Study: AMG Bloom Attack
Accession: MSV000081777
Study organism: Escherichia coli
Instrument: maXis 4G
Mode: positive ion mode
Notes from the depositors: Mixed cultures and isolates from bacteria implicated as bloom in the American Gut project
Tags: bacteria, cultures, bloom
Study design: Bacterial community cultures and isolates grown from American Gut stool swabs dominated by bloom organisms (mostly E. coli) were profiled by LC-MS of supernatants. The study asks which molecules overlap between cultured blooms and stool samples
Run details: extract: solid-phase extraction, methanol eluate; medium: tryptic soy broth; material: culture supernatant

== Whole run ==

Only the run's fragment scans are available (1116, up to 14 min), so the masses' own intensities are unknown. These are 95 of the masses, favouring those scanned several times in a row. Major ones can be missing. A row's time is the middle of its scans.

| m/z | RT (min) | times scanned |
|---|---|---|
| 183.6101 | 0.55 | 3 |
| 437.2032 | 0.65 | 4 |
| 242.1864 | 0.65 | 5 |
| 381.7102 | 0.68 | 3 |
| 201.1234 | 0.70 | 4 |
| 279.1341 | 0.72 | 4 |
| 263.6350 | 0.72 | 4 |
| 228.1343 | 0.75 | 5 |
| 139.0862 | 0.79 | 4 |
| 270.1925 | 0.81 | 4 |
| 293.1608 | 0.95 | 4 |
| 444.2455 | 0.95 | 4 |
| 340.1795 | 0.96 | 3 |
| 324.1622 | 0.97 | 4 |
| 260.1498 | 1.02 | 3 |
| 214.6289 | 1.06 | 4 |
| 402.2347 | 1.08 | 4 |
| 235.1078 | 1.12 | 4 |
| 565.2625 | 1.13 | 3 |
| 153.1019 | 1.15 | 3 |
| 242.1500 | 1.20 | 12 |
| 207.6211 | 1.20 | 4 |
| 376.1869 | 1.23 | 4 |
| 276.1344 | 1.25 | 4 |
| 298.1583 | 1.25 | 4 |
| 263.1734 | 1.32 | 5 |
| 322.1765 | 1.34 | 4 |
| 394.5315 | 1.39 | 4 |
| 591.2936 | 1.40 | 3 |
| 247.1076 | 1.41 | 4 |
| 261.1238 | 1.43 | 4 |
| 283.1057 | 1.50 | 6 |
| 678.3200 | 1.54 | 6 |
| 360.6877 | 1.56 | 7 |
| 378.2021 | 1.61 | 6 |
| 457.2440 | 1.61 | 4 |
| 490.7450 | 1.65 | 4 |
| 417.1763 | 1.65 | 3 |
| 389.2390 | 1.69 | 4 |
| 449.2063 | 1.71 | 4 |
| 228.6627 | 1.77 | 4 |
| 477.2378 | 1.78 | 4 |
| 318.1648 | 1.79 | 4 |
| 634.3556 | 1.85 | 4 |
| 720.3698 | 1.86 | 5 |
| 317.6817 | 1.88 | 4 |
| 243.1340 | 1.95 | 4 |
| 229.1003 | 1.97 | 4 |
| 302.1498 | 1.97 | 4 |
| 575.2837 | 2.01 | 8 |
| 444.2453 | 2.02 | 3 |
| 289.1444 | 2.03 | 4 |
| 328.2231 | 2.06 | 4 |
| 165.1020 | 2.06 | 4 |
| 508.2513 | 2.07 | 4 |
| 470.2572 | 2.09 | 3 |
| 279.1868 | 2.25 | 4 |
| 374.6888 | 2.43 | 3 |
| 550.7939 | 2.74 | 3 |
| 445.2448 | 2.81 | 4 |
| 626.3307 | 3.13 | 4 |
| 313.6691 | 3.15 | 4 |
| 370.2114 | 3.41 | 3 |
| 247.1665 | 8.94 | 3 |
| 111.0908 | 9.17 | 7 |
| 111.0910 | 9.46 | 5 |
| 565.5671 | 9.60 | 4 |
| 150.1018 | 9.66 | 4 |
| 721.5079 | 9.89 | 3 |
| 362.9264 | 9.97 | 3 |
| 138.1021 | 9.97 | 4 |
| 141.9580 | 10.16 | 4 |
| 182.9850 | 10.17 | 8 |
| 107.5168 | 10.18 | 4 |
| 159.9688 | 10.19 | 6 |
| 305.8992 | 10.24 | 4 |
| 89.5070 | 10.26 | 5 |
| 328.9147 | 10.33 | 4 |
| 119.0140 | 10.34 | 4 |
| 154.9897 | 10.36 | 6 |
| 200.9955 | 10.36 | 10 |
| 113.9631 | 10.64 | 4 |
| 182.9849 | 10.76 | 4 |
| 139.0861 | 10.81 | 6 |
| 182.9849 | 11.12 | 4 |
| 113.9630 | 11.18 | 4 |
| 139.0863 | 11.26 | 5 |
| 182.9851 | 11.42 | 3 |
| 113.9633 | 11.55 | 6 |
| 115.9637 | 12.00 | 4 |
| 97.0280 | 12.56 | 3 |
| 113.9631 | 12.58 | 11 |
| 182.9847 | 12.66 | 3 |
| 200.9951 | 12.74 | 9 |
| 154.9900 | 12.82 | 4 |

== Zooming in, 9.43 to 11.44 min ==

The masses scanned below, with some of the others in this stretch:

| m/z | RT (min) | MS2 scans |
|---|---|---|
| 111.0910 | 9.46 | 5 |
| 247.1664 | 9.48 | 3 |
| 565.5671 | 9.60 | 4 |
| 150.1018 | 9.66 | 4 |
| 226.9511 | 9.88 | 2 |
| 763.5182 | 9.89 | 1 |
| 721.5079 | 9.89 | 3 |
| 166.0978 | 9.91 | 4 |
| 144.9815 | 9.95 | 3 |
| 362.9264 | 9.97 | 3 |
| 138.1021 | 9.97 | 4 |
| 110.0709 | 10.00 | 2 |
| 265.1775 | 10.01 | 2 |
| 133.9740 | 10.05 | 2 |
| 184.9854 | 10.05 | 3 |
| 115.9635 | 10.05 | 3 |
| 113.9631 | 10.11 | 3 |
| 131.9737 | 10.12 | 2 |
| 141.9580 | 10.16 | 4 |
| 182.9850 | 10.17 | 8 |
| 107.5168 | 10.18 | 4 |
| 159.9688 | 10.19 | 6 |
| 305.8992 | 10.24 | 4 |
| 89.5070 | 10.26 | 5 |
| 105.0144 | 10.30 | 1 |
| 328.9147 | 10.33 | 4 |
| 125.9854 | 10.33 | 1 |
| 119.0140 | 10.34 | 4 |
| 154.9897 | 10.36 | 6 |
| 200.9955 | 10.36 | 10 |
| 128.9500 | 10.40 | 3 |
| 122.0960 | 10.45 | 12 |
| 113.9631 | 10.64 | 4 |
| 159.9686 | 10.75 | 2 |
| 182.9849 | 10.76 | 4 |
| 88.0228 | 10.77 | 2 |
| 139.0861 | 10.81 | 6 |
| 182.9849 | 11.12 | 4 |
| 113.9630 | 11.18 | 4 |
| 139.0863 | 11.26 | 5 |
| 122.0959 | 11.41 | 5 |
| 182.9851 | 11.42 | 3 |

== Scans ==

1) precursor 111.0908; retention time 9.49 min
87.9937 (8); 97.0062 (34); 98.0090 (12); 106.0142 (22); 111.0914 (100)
Composition C6H11N2+; not identified further. This scan alone may not settle the call.

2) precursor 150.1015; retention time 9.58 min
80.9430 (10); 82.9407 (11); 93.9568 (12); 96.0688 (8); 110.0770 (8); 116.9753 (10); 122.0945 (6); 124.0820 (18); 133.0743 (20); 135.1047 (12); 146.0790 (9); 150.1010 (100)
Tentative composition C8H12N3+. This scan alone may not settle the call.

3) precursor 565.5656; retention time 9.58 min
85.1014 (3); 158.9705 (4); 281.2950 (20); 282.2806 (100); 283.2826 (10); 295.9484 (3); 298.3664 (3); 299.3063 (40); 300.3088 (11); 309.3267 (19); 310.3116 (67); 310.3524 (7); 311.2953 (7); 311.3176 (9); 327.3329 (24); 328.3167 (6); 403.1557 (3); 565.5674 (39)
Likely N-[2-(hexadecanoylamino)ethyl]octadecanamide, CCCCCCCCCCCCCCCCCC(=O)NCCNC(=O)CCCCCCCCCCCCCCC or a close isomer (C36H72N2O2, [M+H]+).
Fragment ions:
- m/z 565.5674 C36H73N2O2+ precursor
- m/z 327.3329 C20H43N2O+
- m/z 311.2953 C20H39O2+
- m/z 310.3116 C20H40NO+
- m/z 309.3267 C20H41N2+
- m/z 299.3063 C18H39N2O+
- m/z 282.2806 C18H36NO+
- m/z 281.2950 C18H37N2+

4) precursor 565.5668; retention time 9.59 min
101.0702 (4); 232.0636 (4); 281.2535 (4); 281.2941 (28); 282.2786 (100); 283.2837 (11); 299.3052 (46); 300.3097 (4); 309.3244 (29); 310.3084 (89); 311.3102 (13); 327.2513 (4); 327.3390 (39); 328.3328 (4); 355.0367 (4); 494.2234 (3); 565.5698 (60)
Likely N-[2-(hexadecanoylamino)ethyl]octadecanamide, CCCCCCCCCCCCCCCCCC(=O)NCCNC(=O)CCCCCCCCCCCCCCC or a close isomer (C36H72N2O2, [M+H]+).
Fragment ions:
- m/z 565.5698 C36H73N2O2+ precursor
- m/z 327.3390 C20H43N2O+
- m/z 310.3084 C20H40NO+
- m/z 309.3244 C20H41N2+
- m/z 299.3052 C18H39N2O+
- m/z 282.2786 C18H36NO+
- m/z 281.2941 C18H37N2+
- m/z 101.0702 C4H9N2O+

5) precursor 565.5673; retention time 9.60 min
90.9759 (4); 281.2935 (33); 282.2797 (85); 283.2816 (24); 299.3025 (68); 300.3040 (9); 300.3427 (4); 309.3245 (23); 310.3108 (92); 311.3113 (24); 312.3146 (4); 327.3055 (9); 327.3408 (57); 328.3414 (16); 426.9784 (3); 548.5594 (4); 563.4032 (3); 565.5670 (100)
Likely N-[2-(hexadecanoylamino)ethyl]octadecanamide, CCCCCCCCCCCCCCCCCC(=O)NCCNC(=O)CCCCCCCCCCCCCCC or a close isomer (C36H72N2O2, [M+H]+).
Fragment ions:
- m/z 565.5670 C36H73N2O2+ precursor
- m/z 310.3108 C20H40NO+
- m/z 309.3245 C20H41N2+
- m/z 299.3025 C18H39N2O+
- m/z 282.2797 C18H36NO+
- m/z 281.2935 C18H37N2+

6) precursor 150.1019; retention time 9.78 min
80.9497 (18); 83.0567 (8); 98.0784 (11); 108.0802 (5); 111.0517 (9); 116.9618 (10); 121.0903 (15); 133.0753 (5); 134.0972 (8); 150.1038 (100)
Tentative composition C8H12N3+. This scan alone may not settle the call.

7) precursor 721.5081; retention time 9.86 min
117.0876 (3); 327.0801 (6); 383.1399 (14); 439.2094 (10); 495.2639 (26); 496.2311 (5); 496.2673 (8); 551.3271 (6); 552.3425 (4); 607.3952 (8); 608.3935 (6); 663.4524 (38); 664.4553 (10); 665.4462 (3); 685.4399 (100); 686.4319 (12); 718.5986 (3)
Tentative composition C44H70N2O4P+. This ion alone may not settle the call. Much of the strong signal is not assigned to this ion.

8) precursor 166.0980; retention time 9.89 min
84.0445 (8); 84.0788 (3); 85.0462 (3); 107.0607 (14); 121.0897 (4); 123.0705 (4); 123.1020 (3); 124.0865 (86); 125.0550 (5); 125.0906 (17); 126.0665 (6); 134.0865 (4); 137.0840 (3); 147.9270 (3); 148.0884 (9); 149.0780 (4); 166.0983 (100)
Tentative composition C8H12N3O+.
Fragment ions:
- m/z 166.0983 C8H12N3O+ precursor
- m/z 126.0665 C5H8N3O+ loss of C3H4
- m/z 124.0865 C6H10N3+ loss of C2H2O
- m/z 107.0607 C6H7N2+ loss of C2H5NO
- m/z 84.0445 C4H6NO+ loss of C4H6N2
Structure candidates for C8H11N3O [M+H]+, most likely first:
- N-(4,6-dimethylpyrimidin-2-yl)acetamide, CC(=O)Nc1nc(C)cc(C)n1 19%
- none of these 81%

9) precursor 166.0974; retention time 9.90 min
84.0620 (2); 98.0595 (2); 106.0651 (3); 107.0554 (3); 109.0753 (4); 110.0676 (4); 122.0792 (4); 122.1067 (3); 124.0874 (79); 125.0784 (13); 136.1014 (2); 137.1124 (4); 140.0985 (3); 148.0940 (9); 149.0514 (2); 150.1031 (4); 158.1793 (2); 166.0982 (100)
Ion C8H12N3O+, likely [M+H]+ of C8H11N3O; structure open. This scan alone may not settle the call.
Fragment ions:
- m/z 166.0982 C8H12N3O+ precursor
- m/z 124.0874 C6H10N3+ loss of C2H2O
- m/z 109.0753 C6H9N2+ loss of C2H3NO
Structure candidates for C8H11N3O [M+H]+, most likely first:
- N-(2,5-dimethylpyrimidin-4-yl)acetamide, CC(=O)Nc1nc(C)ncc1C (in silico) 8%
- CC(=O)Nc1cnc(C)nc1C (in silico) 4%
- CC(=O)Nc1nc(C)cnc1C (in silico) 3%
- none of these 85%

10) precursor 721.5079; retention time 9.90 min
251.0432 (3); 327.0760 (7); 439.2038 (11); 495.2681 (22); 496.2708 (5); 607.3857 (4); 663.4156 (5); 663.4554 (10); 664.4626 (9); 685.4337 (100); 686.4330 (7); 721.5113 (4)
Tentative composition C44H70N2O4P+. This ion alone may not settle the call. Much of the strong signal is not assigned to this ion.

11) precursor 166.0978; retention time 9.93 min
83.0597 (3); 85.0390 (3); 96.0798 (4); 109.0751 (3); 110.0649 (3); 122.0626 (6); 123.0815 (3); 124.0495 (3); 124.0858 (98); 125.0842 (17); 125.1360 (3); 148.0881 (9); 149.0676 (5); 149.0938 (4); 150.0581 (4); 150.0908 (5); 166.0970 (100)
Ion C8H12N3O+, likely [M+H]+ of C8H11N3O; structure open. This scan alone may not settle the call.
Fragment ions:
- m/z 166.0970 C8H12N3O+ precursor
- m/z 148.0881 C8H10N3+ loss of H2O
- m/z 124.0858 C6H10N3+ loss of C2H2O
Structure candidates for C8H11N3O [M+H]+, most likely first:
- N-(2,5-dimethylpyrimidin-4-yl)acetamide, CC(=O)Nc1nc(C)ncc1C (in silico) 8%
- CC(=O)Nc1cnc(C)nc1C (in silico) 4%
- CC(=O)Nc1nc(C)cnc1C (in silico) 3%
- none of these 85%

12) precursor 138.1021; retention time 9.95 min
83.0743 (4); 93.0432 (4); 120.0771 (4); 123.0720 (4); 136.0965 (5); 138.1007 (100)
Composition C7H12N3+; not identified further. This scan alone may not settle the call.

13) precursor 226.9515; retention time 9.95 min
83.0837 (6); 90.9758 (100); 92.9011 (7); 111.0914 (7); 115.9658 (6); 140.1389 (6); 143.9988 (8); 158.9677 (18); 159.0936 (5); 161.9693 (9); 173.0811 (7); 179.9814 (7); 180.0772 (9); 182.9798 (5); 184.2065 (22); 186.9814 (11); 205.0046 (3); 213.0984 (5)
Likely salt cluster ion.

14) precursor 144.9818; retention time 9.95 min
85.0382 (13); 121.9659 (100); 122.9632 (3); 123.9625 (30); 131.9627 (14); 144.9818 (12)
Likely inorganic or metal-containing ion.

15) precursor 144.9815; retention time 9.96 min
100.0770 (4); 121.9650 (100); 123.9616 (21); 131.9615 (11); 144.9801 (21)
Likely inorganic or metal-containing ion.

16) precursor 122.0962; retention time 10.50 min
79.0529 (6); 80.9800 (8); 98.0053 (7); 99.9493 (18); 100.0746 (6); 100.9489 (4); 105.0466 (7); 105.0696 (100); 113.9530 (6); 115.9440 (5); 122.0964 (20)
Composition C8H12N+; not identified further.
Fragment ions:
- m/z 122.0964 C8H12N+ precursor
- m/z 105.0696 C8H9+ loss of NH3
- m/z 79.0529 C6H7+ loss of C2H5N

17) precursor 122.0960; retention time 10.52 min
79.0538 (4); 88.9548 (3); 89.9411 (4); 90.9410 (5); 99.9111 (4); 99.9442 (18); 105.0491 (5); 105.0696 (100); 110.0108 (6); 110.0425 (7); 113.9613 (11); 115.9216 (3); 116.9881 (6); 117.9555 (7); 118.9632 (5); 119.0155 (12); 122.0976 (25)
Composition C8H12N+; not identified further.
Fragment ions:
- m/z 122.0976 C8H12N+ precursor
- m/z 105.0696 C8H9+ loss of NH3
- m/z 79.0538 C6H7+ loss of C2H5N

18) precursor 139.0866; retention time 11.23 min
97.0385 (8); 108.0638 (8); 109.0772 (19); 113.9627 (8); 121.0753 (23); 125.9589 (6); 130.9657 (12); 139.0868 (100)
Ion C7H11N2O+, likely [M+H]+ of C7H10N2O; structure open.
Fragment ions:
- m/z 139.0868 C7H11N2O+ precursor
- m/z 121.0753 C7H9N2+ loss of H2O
- m/z 109.0772 C6H9N2+ loss of CH2O
- m/z 97.0385 C4H5N2O+ loss of C3H6
Structure candidates for C7H10N2O [M+H]+, most likely first:
- 2-(6-methylpyrazin-2-yl)ethanol, Cc1cncc(CCO)n1 11%
- 2-pyrimidin-2-ylpropan-1-ol, CC(CO)c1ncccn1 4%
- 3-(1H-imidazol-2-yl)but-3-en-1-ol, C=C(CCO)c1ncc[nH]1 4%
- none of these 81%

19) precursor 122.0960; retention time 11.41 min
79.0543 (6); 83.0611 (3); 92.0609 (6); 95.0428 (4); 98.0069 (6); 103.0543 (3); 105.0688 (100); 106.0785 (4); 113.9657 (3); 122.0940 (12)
Composition C8H12N+; not identified further. Class: Benzene and substituted derivatives.
Fragment ions:
- m/z 105.0688 C8H9+ loss of NH3
- m/z 79.0543 C6H7+ loss of C2H5N

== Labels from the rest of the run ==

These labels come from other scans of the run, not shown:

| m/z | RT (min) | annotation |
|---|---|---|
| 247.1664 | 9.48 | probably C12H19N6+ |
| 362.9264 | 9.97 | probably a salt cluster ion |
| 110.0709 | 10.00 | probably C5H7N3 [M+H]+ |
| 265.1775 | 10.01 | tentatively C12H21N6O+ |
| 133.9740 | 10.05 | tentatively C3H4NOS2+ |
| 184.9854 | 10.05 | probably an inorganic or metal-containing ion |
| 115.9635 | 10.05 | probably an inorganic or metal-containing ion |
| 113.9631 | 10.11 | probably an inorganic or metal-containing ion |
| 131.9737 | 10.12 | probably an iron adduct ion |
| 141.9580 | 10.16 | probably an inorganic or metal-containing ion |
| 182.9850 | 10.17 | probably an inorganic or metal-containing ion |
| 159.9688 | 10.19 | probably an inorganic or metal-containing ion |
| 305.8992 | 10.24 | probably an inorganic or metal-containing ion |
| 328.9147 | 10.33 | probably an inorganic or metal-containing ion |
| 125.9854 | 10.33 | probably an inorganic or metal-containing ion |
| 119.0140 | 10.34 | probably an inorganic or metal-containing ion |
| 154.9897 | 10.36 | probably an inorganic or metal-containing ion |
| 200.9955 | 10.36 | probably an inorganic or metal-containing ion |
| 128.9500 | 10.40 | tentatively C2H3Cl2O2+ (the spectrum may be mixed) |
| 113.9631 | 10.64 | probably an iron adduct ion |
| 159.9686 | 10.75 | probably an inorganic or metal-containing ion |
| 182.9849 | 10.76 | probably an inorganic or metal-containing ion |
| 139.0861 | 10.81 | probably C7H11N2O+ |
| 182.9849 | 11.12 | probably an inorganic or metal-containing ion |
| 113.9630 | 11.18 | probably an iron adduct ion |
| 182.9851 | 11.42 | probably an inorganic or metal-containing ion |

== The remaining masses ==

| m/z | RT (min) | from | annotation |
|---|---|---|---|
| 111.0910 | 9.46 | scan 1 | probably C6H11N2+ |
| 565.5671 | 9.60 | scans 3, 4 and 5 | likely N-[2-(hexadecanoylamino)ethyl]octadecanamide or an isomer, C36H72N2O2 [M+H]+, usually a lab contaminant |
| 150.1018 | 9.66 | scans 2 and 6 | tentatively C8H12N3+ |
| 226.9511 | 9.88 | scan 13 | probably a salt cluster ion |
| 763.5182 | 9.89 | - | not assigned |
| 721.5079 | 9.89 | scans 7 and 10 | tentatively C44H70N2O4P+ (the spectrum may be mixed) |
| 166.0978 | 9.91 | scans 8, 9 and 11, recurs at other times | probably C8H11N3O [M+H]+ (perhaps background, or a peak's tail) |
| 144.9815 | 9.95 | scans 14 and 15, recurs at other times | probably an inorganic or metal-containing ion (perhaps background, or a peak's tail) |
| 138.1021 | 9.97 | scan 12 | probably C7H12N3+ |
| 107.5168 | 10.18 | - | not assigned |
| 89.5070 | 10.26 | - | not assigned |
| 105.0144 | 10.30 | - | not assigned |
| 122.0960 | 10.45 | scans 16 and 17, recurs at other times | C8H12N+ (perhaps background, or a peak's tail) |
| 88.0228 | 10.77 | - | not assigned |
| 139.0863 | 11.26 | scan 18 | probably C7H10N2O [M+H]+ |
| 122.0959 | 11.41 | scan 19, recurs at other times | C8H12N+ (perhaps background, or a peak's tail) |